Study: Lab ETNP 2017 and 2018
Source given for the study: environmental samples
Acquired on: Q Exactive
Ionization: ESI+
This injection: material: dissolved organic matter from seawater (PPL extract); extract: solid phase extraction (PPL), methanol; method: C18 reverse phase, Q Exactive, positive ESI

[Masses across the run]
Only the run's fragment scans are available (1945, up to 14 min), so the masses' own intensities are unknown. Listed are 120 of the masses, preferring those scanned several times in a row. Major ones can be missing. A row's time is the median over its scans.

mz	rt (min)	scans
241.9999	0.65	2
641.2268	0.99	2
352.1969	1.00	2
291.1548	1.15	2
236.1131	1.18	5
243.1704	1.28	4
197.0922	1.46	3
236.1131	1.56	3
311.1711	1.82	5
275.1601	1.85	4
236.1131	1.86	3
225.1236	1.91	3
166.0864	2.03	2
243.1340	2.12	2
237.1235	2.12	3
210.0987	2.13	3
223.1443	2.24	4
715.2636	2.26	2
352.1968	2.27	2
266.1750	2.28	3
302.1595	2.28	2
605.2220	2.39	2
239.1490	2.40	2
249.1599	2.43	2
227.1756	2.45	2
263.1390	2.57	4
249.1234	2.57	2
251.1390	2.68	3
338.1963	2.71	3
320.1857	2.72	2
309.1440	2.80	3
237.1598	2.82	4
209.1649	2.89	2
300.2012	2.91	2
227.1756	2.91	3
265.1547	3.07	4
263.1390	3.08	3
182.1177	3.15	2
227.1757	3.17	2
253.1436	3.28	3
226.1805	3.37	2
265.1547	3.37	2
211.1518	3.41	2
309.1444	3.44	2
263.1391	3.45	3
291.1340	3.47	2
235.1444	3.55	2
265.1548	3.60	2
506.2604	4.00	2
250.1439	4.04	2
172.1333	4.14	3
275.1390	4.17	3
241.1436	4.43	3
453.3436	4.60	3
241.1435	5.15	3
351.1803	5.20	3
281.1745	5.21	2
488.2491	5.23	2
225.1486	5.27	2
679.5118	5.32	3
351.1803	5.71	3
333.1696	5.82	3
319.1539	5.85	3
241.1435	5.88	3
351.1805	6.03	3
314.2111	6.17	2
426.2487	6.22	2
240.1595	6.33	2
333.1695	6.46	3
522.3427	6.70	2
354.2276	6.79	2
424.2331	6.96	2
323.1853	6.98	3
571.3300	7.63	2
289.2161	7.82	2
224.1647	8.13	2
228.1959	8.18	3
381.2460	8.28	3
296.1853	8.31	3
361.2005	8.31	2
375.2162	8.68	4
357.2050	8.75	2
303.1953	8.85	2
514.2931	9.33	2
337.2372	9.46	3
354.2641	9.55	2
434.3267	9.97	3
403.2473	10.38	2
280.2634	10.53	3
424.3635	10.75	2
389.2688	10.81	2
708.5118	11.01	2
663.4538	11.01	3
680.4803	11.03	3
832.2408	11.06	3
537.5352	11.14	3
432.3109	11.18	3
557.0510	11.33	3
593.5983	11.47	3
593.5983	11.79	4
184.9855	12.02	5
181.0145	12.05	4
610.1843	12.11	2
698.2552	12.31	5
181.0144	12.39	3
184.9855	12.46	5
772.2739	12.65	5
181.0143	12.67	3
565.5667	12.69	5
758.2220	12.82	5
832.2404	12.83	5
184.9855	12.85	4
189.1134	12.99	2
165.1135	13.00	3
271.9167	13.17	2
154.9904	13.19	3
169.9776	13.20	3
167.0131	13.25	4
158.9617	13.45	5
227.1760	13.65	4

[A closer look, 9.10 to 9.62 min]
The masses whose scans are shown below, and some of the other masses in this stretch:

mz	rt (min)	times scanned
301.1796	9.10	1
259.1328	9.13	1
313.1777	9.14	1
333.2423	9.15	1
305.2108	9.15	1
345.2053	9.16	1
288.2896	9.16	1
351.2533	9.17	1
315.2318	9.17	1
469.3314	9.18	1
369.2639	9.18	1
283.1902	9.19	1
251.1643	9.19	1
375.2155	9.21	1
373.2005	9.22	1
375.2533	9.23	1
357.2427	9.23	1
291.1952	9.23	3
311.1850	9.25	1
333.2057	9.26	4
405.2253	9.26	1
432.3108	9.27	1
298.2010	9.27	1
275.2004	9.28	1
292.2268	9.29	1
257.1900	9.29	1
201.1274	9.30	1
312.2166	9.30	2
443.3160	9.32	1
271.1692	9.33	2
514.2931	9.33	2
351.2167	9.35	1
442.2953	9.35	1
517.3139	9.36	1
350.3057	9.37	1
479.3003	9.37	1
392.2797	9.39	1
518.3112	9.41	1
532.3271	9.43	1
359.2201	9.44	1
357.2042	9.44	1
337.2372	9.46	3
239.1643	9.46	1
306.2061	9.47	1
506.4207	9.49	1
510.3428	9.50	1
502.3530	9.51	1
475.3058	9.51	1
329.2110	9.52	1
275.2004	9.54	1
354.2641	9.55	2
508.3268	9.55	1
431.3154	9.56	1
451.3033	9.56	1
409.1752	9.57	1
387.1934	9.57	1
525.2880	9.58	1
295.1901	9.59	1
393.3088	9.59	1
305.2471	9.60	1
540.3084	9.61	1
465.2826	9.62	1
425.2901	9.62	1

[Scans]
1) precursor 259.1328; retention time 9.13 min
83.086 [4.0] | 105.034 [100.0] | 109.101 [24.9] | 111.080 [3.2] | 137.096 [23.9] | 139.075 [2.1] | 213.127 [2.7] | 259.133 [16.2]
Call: Composition C16H19O3+; not identified further.
Peaks:
259.133: C16H19O3+ (precursor)
137.096: C9H13O+ loss of C7H6O2
109.101: C8H13+ loss of C8H6O3
105.034: C7H5O+ loss of C9H14O2
83.086: C6H11+ loss of C10H8O3

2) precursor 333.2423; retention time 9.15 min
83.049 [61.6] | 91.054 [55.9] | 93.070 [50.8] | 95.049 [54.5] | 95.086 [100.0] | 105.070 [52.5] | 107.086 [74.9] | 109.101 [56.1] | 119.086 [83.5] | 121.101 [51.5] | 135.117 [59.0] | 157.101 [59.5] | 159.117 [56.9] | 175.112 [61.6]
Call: Composition C21H33O3+; not identified further.
Peaks:
175.112: C12H15O+ loss of C9H18O2
157.101: C12H13+ loss of C9H20O3
135.117: C10H15+ loss of C11H18O3
119.086: C9H11+
109.101: C8H13+
107.086: C8H11+
105.070: C8H9+
95.086: C7H11+
95.049: C6H7O+
93.070: C7H9+
91.054: C7H7+
83.049: C5H7O+

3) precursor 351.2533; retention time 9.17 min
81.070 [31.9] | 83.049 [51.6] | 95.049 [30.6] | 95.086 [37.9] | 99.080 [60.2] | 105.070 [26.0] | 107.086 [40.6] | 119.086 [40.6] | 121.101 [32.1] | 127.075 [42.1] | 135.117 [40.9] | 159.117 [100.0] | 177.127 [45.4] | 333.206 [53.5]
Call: Likely formula C21H34O4 ([M+H]+, ion C21H35O4+).
Candidates for C21H34O4 [M+H]+, with the chance of each:
Tetrahydrocorticosterone, CC12CC(O)C3C(CCC4CC(O)CCC43C)C1CCC2C(=O)CO 12%
none of these 88%
Peaks:
177.127: C12H17O+ loss of C9H18O3
135.117: C10H15+
127.075: C7H11O2+
119.086: C9H11+
107.086: C8H11+
105.070: C8H9+
99.080: C6H11O+
95.086: C7H11+
95.049: C6H7O+
83.049: C5H7O+
81.070: C6H9+

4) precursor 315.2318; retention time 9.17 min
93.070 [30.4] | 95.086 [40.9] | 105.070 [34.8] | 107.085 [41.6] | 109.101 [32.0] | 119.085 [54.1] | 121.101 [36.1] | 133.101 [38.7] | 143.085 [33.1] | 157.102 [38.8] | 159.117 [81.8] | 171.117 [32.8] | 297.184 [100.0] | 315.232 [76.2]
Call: Appears at about the same time as scan 3, and together they fit one molecule, C21H34O4, as [M+H]+ there and [M+H-2H2O]+ here. That would make the ion C21H31O2+.
Peaks:
315.232: C21H31O2+ (precursor)
171.117: C13H15+ loss of C8H16O2
157.102: C12H13+ loss of C9H18O2
143.085: C11H11+ loss of C10H20O2
119.085: C9H11+ loss of C12H20O2
109.101: C8H13+
107.085: C8H11+
105.070: C8H9+
95.086: C7H11+
93.070: C7H9+

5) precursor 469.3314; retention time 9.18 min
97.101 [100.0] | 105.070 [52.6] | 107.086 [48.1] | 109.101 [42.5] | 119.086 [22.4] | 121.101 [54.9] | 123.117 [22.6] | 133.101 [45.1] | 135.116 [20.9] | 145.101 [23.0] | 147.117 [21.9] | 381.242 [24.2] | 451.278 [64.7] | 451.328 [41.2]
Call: Composition C30H45O4+; not identified further.
Peaks:
381.242: C25H33O3+ loss of C5H12O
147.117: C11H15+
135.116: C10H15+
123.117: C9H15+
119.086: C9H11+
109.101: C8H13+
107.086: C8H11+
105.070: C8H9+
97.101: C7H13+

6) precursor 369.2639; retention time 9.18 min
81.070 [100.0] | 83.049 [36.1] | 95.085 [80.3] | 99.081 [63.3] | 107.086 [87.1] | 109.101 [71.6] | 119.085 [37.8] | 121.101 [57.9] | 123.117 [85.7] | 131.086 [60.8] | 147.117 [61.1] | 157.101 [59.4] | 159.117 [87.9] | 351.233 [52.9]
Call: Tentatively Beta-Cortol, CC12CCC(O)CC1CCC1C2C(O)CC2(C)C1CCC2(O)C(O)CO (C21H36O5, [M+H]+).
Candidates for C21H36O5 [M+H]+, with the chance of each:
Beta-Cortol, CC12CCC(O)CC1CCC1C2C(O)CC2(C)C1CCC2(O)C(O)CO 56%
CC12CCC(O)CC1C(O)CC1C2CCC2(C)C1CCC2(O)C(O)CO 5%
none of these 39%
Peaks:
157.101: C12H13+
147.117: C11H15+
131.086: C10H11+
123.117: C9H15+
119.085: C9H11+
109.101: C8H13+
107.086: C8H11+
99.081: C6H11O+
95.085: C7H11+
83.049: C5H7O+
81.070: C6H9+

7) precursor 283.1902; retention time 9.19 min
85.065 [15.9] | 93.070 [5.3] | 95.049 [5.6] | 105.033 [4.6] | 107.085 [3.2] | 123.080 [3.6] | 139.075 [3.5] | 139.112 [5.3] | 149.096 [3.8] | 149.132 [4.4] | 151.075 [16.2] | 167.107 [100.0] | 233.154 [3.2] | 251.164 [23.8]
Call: Best ion formula, uncertain: C16H27O4+.
Peaks:
251.164: C15H23O3+ loss of CH4O
167.107: C10H15O2+ loss of C6H12O2
151.075: C9H11O2+ loss of C7H16O2
149.132: C11H17+ loss of C5H10O4
139.112: C9H15O+ loss of C7H12O3
105.033: C7H5O+
95.049: C6H7O+ loss of C10H20O3
93.070: C7H9+ loss of C9H18O4
85.065: C5H9O+ loss of C11H18O3

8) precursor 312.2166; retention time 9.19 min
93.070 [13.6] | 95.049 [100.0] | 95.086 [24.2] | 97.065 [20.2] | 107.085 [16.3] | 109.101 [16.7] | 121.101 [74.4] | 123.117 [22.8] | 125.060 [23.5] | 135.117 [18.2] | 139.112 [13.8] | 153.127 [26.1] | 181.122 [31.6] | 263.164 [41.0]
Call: Likely formula C17H26O4 ([M+NH4]+, ion C17H30NO4+).
Peaks:
263.164: C16H23O3+
181.122: C11H17O2+ loss of C6H13NO2
153.127: C10H17O+ loss of C7H13NO3
139.112: C9H15O+ loss of C8H15NO3
135.117: C10H15+ loss of C7H15NO4
125.060: C7H9O2+ loss of C10H21NO2
123.117: C9H15+ loss of C8H15NO4
109.101: C8H13+
107.085: C8H11+
97.065: C6H9O+
95.086: C7H11+
95.049: C6H7O+
93.070: C7H9+

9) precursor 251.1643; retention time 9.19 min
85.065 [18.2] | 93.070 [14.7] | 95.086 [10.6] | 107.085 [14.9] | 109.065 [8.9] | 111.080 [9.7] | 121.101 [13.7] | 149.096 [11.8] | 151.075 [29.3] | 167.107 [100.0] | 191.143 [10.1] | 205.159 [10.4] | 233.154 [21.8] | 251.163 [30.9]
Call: Composition C15H23O3+; not identified further.
Peaks:
251.163: C15H23O3+ (precursor)
233.154: C15H21O2+ loss of H2O
205.159: C14H21O+ loss of CH2O2
191.143: C13H19O+ loss of C2H4O2
167.107: C10H15O2+ loss of C5H8O
151.075: C9H11O2+ loss of C6H12O
149.096: C10H13O+ loss of C5H10O2
111.080: C7H11O+ loss of C8H12O2
109.065: C7H9O+ loss of C8H14O2
107.085: C8H11+ loss of C7H12O3
95.086: C7H11+ loss of C8H12O3
93.070: C7H9+ loss of C8H14O3
85.065: C5H9O+ loss of C10H14O2

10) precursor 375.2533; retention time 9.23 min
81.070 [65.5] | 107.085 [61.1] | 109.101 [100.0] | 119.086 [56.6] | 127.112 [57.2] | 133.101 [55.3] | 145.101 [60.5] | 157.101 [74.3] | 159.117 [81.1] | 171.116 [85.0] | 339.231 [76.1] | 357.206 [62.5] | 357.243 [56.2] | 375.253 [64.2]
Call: Composition C23H35O4+; not identified further.
Candidates for C23H34O4 [M+H]+, with the chance of each:
CC=C(C)C1C(C=CC=C(C)C(C)=O)C2CC(O)C(C)(O)CC2C2OC21C 15%
Rostafuroxin, CC12CCC(O)CC1CCC1C2CCC2(C)C(O)(c3ccoc3)CCC12O 10%
Calcitroate, C=C1C(=CC=C2CCCC3(C)C2CCC3C(C)CC(=O)O)CC(O)CC1O 6%
none of these 69%
Peaks:
375.253: C23H35O4+ (precursor)
357.243: C23H33O3+ loss of H2O
339.231: C23H31O2+ loss of 2 H2O
171.116: C13H15+
157.101: C12H13+
127.112: C8H15O+
119.086: C9H11+
109.101: C8H13+
107.085: C8H11+
81.070: C6H9+

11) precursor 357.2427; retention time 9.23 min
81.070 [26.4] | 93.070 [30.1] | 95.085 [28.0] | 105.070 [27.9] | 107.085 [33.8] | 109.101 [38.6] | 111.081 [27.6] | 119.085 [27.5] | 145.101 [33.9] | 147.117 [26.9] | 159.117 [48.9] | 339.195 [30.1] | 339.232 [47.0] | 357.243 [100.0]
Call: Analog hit: 7-hydroxy-10-(hydroxymethyl)-4,8,11,15-tetramethylbicyclo[11.2.0]pentadeca-4,8,14-trien-6-one | CC1=CC(=O)C(O)C(C)=CC(CO)C(C)CC2C=C(C)C2CC1 | [M+H-H2O]+ | delta +56.0262 | +C3H4O. Ion formula C23H33O3+. The scaffold is a hypothesis.
Peaks:
357.243: C23H33O3+ (precursor)
339.232: C23H31O2+ loss of H2O
147.117: C11H15+
119.085: C9H11+
111.081: C7H11O+
109.101: C8H13+
107.085: C8H11+
105.070: C8H9+
95.085: C7H11+
93.070: C7H9+
81.070: C6H9+

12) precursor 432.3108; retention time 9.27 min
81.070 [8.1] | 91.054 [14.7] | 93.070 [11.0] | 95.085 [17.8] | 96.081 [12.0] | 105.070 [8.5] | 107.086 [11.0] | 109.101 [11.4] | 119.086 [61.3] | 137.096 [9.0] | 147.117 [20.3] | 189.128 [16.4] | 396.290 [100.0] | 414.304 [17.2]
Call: Composition C26H42NO4+; not identified further.
Peaks:
396.290: C26H38NO2+ loss of 2 H2O
189.128: C13H17O+
147.117: C11H15+
137.096: C9H13O+
119.086: C9H11+
109.101: C8H13+
107.086: C8H11+
105.070: C8H9+
96.081: C6H10N+
95.085: C7H11+
93.070: C7H9+
91.054: C7H7+
81.070: C6H9+

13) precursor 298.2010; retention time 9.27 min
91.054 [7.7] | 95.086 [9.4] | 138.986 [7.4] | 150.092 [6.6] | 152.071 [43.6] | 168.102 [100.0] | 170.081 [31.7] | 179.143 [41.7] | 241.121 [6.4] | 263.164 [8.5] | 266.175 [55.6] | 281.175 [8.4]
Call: Composition C16H28NO4+; not identified further.
Peaks:
281.175: C16H25O4+ loss of NH3
266.175: C15H24NO3+ loss of CH4O
263.164: C16H23O3+ loss of H2O + NH3
179.143: C12H19O+ loss of C4H9NO3
170.081: C8H12NO3+ loss of C8H16O
168.102: C9H14NO2+ loss of C7H14O2
152.071: C8H10NO2+ loss of C8H18O2
150.092: C9H12NO+ loss of C7H16O3
95.086: C7H11+
91.054: C7H7+

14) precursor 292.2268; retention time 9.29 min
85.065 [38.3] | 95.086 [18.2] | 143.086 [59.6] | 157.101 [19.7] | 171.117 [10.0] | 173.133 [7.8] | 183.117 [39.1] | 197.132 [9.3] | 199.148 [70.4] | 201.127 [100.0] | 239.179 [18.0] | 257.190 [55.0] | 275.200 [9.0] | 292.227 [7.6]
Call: Likely formula C18H26O2 ([M+NH4]+, ion C18H30NO2+).
Peaks:
292.227: C18H30NO2+ (precursor)
275.200: C18H27O2+ loss of NH3
257.190: C18H25O+ loss of H2O + NH3
239.179: C18H23+ loss of 2 H2O + NH3
199.148: C15H19+
197.132: C15H17+
173.133: C13H17+ loss of C5H13NO2
157.101: C12H13+
143.086: C11H11+
95.086: C7H11+ loss of C11H19NO2
85.065: C5H9O+

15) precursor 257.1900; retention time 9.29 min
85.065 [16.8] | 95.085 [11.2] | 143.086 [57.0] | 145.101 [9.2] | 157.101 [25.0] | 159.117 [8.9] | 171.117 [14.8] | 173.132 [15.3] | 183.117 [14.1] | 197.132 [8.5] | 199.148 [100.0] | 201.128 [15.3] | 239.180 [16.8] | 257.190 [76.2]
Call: Comes out with scan 14, and the two masses fit one molecule, C18H26O2, as [M+NH4]+ there and [M+H-H2O]+ here. The ion is then C18H25O+.
Peaks:
257.190: C18H25O+ (precursor)
239.180: C18H23+ loss of H2O
201.128: C14H17O+ loss of C4H8
199.148: C15H19+ loss of C3H6O
197.132: C15H17+ loss of C3H8O
183.117: C14H15+ loss of C4H10O
173.132: C13H17+ loss of C5H8O
171.117: C13H15+ loss of C5H10O
157.101: C12H13+ loss of C6H12O
143.086: C11H11+ loss of C7H14O
95.085: C7H11+ loss of C11H14O
85.065: C5H9O+ loss of C13H16

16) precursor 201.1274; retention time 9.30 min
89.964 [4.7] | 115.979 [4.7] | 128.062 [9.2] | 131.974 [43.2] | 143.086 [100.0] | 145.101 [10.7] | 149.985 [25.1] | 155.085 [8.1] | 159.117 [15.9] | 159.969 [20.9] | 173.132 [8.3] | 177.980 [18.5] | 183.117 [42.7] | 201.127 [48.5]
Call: Composition C14H17O+; not identified further.
Peaks:
201.127: C14H17O+ (precursor)
183.117: C14H15+ loss of H2O
173.132: C13H17+ loss of CO
155.085: C12H11+ loss of C2H6O
143.086: C11H11+ loss of C3H6O

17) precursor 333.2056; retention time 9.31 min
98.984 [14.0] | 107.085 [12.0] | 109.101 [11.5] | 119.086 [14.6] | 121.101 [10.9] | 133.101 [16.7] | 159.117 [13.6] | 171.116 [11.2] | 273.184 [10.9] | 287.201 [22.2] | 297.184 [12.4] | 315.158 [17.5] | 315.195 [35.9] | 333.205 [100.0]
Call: Composition C20H29O4+; not identified further.
Peaks:
333.205: C20H29O4+ (precursor)
315.195: C20H27O3+ loss of H2O
297.184: C20H25O2+ loss of 2 H2O
287.201: C19H27O2+ loss of CH2O2
273.184: C18H25O2+ loss of C2H4O2
171.116: C13H15+ loss of C7H14O4
119.086: C9H11+
109.101: C8H13+
107.085: C8H11+

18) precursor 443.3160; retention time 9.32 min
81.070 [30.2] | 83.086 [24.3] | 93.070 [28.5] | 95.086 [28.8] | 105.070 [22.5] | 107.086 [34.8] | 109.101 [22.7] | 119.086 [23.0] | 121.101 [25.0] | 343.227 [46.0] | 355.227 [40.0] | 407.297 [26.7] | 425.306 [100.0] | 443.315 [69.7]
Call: Composition C28H43O4+; not identified further.
Peaks:
443.315: C28H43O4+ (precursor)
425.306: C28H41O3+ loss of H2O
355.227: C23H31O3+ loss of C5H12O
343.227: C22H31O3+ loss of C6H12O
119.086: C9H11+
109.101: C8H13+
107.086: C8H11+
105.070: C8H9+
95.086: C7H11+
93.070: C7H9+
83.086: C6H11+
81.070: C6H9+

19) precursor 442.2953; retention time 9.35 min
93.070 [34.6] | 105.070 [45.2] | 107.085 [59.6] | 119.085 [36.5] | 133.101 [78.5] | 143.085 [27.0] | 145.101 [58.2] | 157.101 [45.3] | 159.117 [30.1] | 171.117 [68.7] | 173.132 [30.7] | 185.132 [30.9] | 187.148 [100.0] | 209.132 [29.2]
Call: Composition C27H40NO4+; not identified further.
Peaks:
209.132: C16H17+
187.148: C14H19+
185.132: C14H17+
173.132: C13H17+
171.117: C13H15+
157.101: C12H13+
143.085: C11H11+
119.085: C9H11+
107.085: C8H11+
105.070: C8H9+
93.070: C7H9+

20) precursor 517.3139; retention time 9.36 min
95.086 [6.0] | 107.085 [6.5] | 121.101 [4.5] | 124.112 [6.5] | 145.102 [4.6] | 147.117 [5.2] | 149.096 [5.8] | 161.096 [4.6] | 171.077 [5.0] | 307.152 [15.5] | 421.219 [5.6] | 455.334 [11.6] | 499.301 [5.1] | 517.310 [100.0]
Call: Fragments with one fitting formula: 171.077 C7H11N2O3+, 149.096 C10H13O+, 147.117 C11H15+, 124.112 C8H14N+, 107.085 C8H11+, 95.086 C7H11+.

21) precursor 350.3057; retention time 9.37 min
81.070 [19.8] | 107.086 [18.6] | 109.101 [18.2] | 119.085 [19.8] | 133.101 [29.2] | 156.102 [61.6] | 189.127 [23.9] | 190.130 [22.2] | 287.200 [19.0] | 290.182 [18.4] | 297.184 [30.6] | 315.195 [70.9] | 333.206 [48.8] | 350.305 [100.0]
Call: Best ion formula, uncertain: C22H40NO2+.

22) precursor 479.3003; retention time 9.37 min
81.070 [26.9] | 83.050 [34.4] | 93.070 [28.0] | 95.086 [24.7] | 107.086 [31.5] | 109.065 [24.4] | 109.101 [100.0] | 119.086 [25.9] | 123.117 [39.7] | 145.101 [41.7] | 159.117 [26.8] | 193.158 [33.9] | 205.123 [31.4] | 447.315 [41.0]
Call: Composition C27H43O7+; not identified further.
Peaks:
205.123: C13H17O2+
193.158: C13H21O+
123.117: C9H15+
119.086: C9H11+
109.101: C8H13+
109.065: C7H9O+
107.086: C8H11+
95.086: C7H11+
93.070: C7H9+
83.050: C5H7O+
81.070: C6H9+

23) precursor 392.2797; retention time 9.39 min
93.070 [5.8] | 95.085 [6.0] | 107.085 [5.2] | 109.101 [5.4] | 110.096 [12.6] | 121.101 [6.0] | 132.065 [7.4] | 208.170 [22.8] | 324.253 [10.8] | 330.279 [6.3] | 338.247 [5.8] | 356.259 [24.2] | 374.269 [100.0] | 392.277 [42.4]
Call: Composition C23H38NO4+; not identified further.
Peaks:
392.277: C23H38NO4+ (precursor)
374.269: C23H36NO3+ loss of H2O
356.259: C23H34NO2+ loss of 2 H2O
338.247: C23H32NO+ loss of 3 H2O
330.279: C22H36NO+ loss of CH2O3
324.253: C19H34NO3+ loss of C4H4O
208.170: C13H22NO+ loss of C10H16O3
132.065: C5H10NO3+
110.096: C7H12N+
109.101: C8H13+
107.085: C8H11+
95.085: C7H11+
93.070: C7H9+

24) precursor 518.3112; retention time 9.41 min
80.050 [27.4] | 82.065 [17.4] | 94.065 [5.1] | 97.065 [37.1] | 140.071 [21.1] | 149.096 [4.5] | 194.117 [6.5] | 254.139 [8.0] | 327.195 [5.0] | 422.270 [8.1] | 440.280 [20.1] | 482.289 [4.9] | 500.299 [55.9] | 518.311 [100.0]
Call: Composition C29H44NO7+; not identified further.
Peaks:
518.311: C29H44NO7+ (precursor)
500.299: C29H42NO6+ loss of H2O
482.289: C29H40NO5+ loss of 2 H2O
440.280: C27H38NO4+ loss of C2H6O3
422.270: C27H36NO3+
327.195: C21H27O3+ loss of C8H17NO4
254.139: C13H20NO4+
194.117: C11H16NO2+
149.096: C10H13O+
140.071: C7H10NO2+
97.065: C6H9O+
94.065: C6H8N+
82.065: C5H8N+
80.050: C5H6N+

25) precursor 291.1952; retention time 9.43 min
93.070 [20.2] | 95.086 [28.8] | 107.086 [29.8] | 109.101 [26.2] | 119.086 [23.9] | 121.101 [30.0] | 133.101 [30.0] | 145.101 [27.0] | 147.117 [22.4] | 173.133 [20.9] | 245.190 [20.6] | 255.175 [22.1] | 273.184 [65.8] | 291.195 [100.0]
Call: Composition C18H27O3+; not identified further.
Peaks:
291.195: C18H27O3+ (precursor)
273.184: C18H25O2+ loss of H2O
255.175: C18H23O+ loss of 2 H2O
245.190: C17H25O+ loss of CH2O2
173.133: C13H17+ loss of C5H10O3
147.117: C11H15+ loss of C7H12O3
119.086: C9H11+ loss of C9H16O3
109.101: C8H13+ loss of C10H14O3
107.086: C8H11+ loss of C10H16O3
95.086: C7H11+ loss of C11H16O3
93.070: C7H9+ loss of C11H18O3

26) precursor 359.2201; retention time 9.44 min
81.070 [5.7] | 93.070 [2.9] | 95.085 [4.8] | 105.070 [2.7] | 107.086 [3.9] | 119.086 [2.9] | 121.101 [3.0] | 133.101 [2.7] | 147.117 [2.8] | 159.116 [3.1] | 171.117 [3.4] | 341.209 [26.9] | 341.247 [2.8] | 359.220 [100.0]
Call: Best ion formula, uncertain: C20H32NaO4+.
Candidates for C20H32O4 [M+Na]+, with the chance of each:
Prostaglandin A1, CCCCCC(O)C=CC1C=CC(=O)C1CCCCCCC(=O)O 27%
PGB1, CCCCCC(O)C=CC1=C(CCCCCCC(=O)O)C(=O)CC1 10%
none of these 63%
Peaks:
359.220: C20H32NaO4+ (precursor)
341.209: C20H30NaO3+ loss of H2O
171.117: C13H15+
147.117: C11H15+
119.086: C9H11+
107.086: C8H11+
105.070: C8H9+
95.085: C7H11+
93.070: C7H9+
81.070: C6H9+

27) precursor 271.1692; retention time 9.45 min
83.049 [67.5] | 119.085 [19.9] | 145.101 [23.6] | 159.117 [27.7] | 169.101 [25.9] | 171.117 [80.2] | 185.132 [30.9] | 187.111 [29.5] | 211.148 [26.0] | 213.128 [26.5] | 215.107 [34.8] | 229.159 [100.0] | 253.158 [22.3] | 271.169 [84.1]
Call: Composition C18H23O2+; not identified further.
Peaks:
271.169: C18H23O2+ (precursor)
253.158: C18H21O+ loss of H2O
229.159: C16H21O+ loss of C2H2O
215.107: C14H15O2+ loss of C4H8
213.128: C15H17O+ loss of C3H6O
211.148: C16H19+ loss of C2H4O2
187.111: C13H15O+ loss of C5H8O
185.132: C14H17+ loss of C4H6O2
171.117: C13H15+ loss of C5H8O2
169.101: C13H13+ loss of C5H10O2
119.085: C9H11+ loss of C9H12O2
83.049: C5H7O+ loss of C13H16O

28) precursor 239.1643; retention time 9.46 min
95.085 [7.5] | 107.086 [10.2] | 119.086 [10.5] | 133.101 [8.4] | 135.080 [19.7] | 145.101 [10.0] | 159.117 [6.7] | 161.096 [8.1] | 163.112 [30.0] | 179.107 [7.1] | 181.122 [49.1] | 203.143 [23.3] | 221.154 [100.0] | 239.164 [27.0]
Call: Likely formula C14H22O3 ([M+H]+, ion C14H23O3+).
Peaks:
239.164: C14H23O3+ (precursor)
221.154: C14H21O2+ loss of H2O
203.143: C14H19O+ loss of 2 H2O
181.122: C11H17O2+ loss of C3H6O
179.107: C11H15O2+ loss of C3H8O
163.112: C11H15O+ loss of C3H8O2
161.096: C11H13O+
135.080: C9H11O+ loss of C5H12O2
119.086: C9H11+ loss of C5H12O3
107.086: C8H11+ loss of C6H12O3
95.085: C7H11+ loss of C7H12O3

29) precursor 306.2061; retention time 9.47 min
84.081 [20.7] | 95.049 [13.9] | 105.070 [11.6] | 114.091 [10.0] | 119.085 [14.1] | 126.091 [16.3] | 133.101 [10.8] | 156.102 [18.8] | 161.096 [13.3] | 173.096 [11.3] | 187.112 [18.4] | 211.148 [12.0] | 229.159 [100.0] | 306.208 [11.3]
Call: Composition C18H28NO3+; not identified further.
Peaks:
306.208: C18H28NO3+ (precursor)
229.159: C16H21O+ loss of C2H7NO2
211.148: C16H19+
187.112: C13H15O+ loss of C5H13NO2
173.096: C12H13O+ loss of C6H15NO2
161.096: C11H13O+ loss of C7H15NO2
156.102: C8H14NO2+ loss of C10H14O
126.091: C7H12NO+ loss of C11H16O2
119.085: C9H11+ loss of C9H17NO3
114.091: C6H12NO+ loss of C12H16O2
105.070: C8H9+
95.049: C6H7O+
84.081: C5H10N+

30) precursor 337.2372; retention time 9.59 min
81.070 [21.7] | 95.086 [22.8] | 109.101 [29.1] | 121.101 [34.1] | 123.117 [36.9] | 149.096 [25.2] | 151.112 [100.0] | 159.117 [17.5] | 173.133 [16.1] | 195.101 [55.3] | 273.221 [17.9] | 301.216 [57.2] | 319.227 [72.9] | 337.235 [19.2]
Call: Composition C20H33O4+; not identified further.
Peaks:
337.235: C20H33O4+ (precursor)
319.227: C20H31O3+ loss of H2O
301.216: C20H29O2+ loss of 2 H2O
273.221: C19H29O+ loss of CH2O2 + H2O
195.101: C11H15O3+ loss of C9H18O
173.133: C13H17+ loss of C7H16O4
151.112: C10H15O+ loss of C10H18O3
149.096: C10H13O+ loss of C10H20O3
123.117: C9H15+
109.101: C8H13+
95.086: C7H11+
81.070: C6H9+

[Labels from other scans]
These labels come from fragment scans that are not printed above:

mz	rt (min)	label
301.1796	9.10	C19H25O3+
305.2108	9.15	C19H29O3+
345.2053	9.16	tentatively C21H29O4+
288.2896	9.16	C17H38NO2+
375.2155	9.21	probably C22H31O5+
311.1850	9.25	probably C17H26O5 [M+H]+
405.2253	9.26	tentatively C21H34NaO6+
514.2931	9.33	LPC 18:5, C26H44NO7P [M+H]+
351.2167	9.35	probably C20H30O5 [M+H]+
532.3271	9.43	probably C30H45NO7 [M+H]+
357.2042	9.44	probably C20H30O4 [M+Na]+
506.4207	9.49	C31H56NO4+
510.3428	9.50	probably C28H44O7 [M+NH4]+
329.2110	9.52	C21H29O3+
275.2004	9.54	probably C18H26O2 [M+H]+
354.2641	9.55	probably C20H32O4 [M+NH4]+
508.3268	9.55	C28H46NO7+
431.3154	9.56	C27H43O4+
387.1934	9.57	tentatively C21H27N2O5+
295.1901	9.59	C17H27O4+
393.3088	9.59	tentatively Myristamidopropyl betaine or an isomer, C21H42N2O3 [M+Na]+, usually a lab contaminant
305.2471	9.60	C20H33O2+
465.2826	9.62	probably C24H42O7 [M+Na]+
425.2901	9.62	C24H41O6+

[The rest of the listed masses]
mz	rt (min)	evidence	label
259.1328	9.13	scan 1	C16H19O3+
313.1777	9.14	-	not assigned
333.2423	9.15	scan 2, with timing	probably [M+H-2H2O]+ of the molecule that gives 369.2639 (tentatively Beta-Cortol)
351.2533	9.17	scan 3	probably C21H34O4 [M+H]+
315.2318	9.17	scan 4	C21H31O2+
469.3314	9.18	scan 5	C30H45O4+
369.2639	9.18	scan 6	tentatively Beta-Cortol, C21H36O5 [M+H]+
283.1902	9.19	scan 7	tentatively C16H27O4+
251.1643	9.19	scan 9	C15H23O3+
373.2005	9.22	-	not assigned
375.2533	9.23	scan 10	C23H35O4+
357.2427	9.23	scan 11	C23H33O3+
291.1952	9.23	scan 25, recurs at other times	C18H27O3+ (perhaps background, or a peak's tail)
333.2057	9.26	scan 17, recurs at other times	C20H29O4+ (perhaps background, or a peak's tail)
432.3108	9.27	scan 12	C26H42NO4+
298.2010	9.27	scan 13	C16H28NO4+
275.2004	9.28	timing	probably [M+H]+ of the molecule that gives 292.2268 (C18H26O2)
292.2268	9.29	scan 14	probably C18H26O2 [M+NH4]+
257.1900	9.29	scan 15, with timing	probably [M+H-H2O]+ of the molecule that gives 292.2268 (C18H26O2)
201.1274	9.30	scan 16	C14H17O+
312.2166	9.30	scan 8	probably C17H26O4 [M+NH4]+
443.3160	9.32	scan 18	C28H43O4+
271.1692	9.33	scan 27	C18H23O2+
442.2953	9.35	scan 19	C27H40NO4+
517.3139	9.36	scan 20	not assigned
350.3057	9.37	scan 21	tentatively C22H40NO2+
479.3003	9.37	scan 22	C27H43O7+
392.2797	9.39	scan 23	C23H38NO4+
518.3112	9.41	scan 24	C29H44NO7+
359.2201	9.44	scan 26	tentatively C20H32NaO4+
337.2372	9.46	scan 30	C20H33O4+
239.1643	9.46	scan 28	probably C14H22O3 [M+H]+
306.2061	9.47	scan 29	C18H28NO3+
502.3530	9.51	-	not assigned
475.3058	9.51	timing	probably [M+H-H2O]+ of the molecule that gives 510.3428 (C28H44O7)
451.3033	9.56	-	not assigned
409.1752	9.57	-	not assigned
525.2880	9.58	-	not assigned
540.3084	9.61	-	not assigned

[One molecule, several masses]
- At 9.18 min, 2 masses probably come from one molecule, tentatively Beta-Cortol (C21H36O5): 369.2639 [M+H]+ and 333.2423 [M+H-2H2O]+.
- At 9.29 min, 3 masses probably come from one molecule, C18H26O2: 292.2268 [M+NH4]+, 275.2004 [M+H]+ and 257.1900 [M+H-H2O]+.
- At 9.50 min, 2 masses probably come from one molecule, C28H44O7: 510.3428 [M+NH4]+ and 475.3058 [M+H-H2O]+.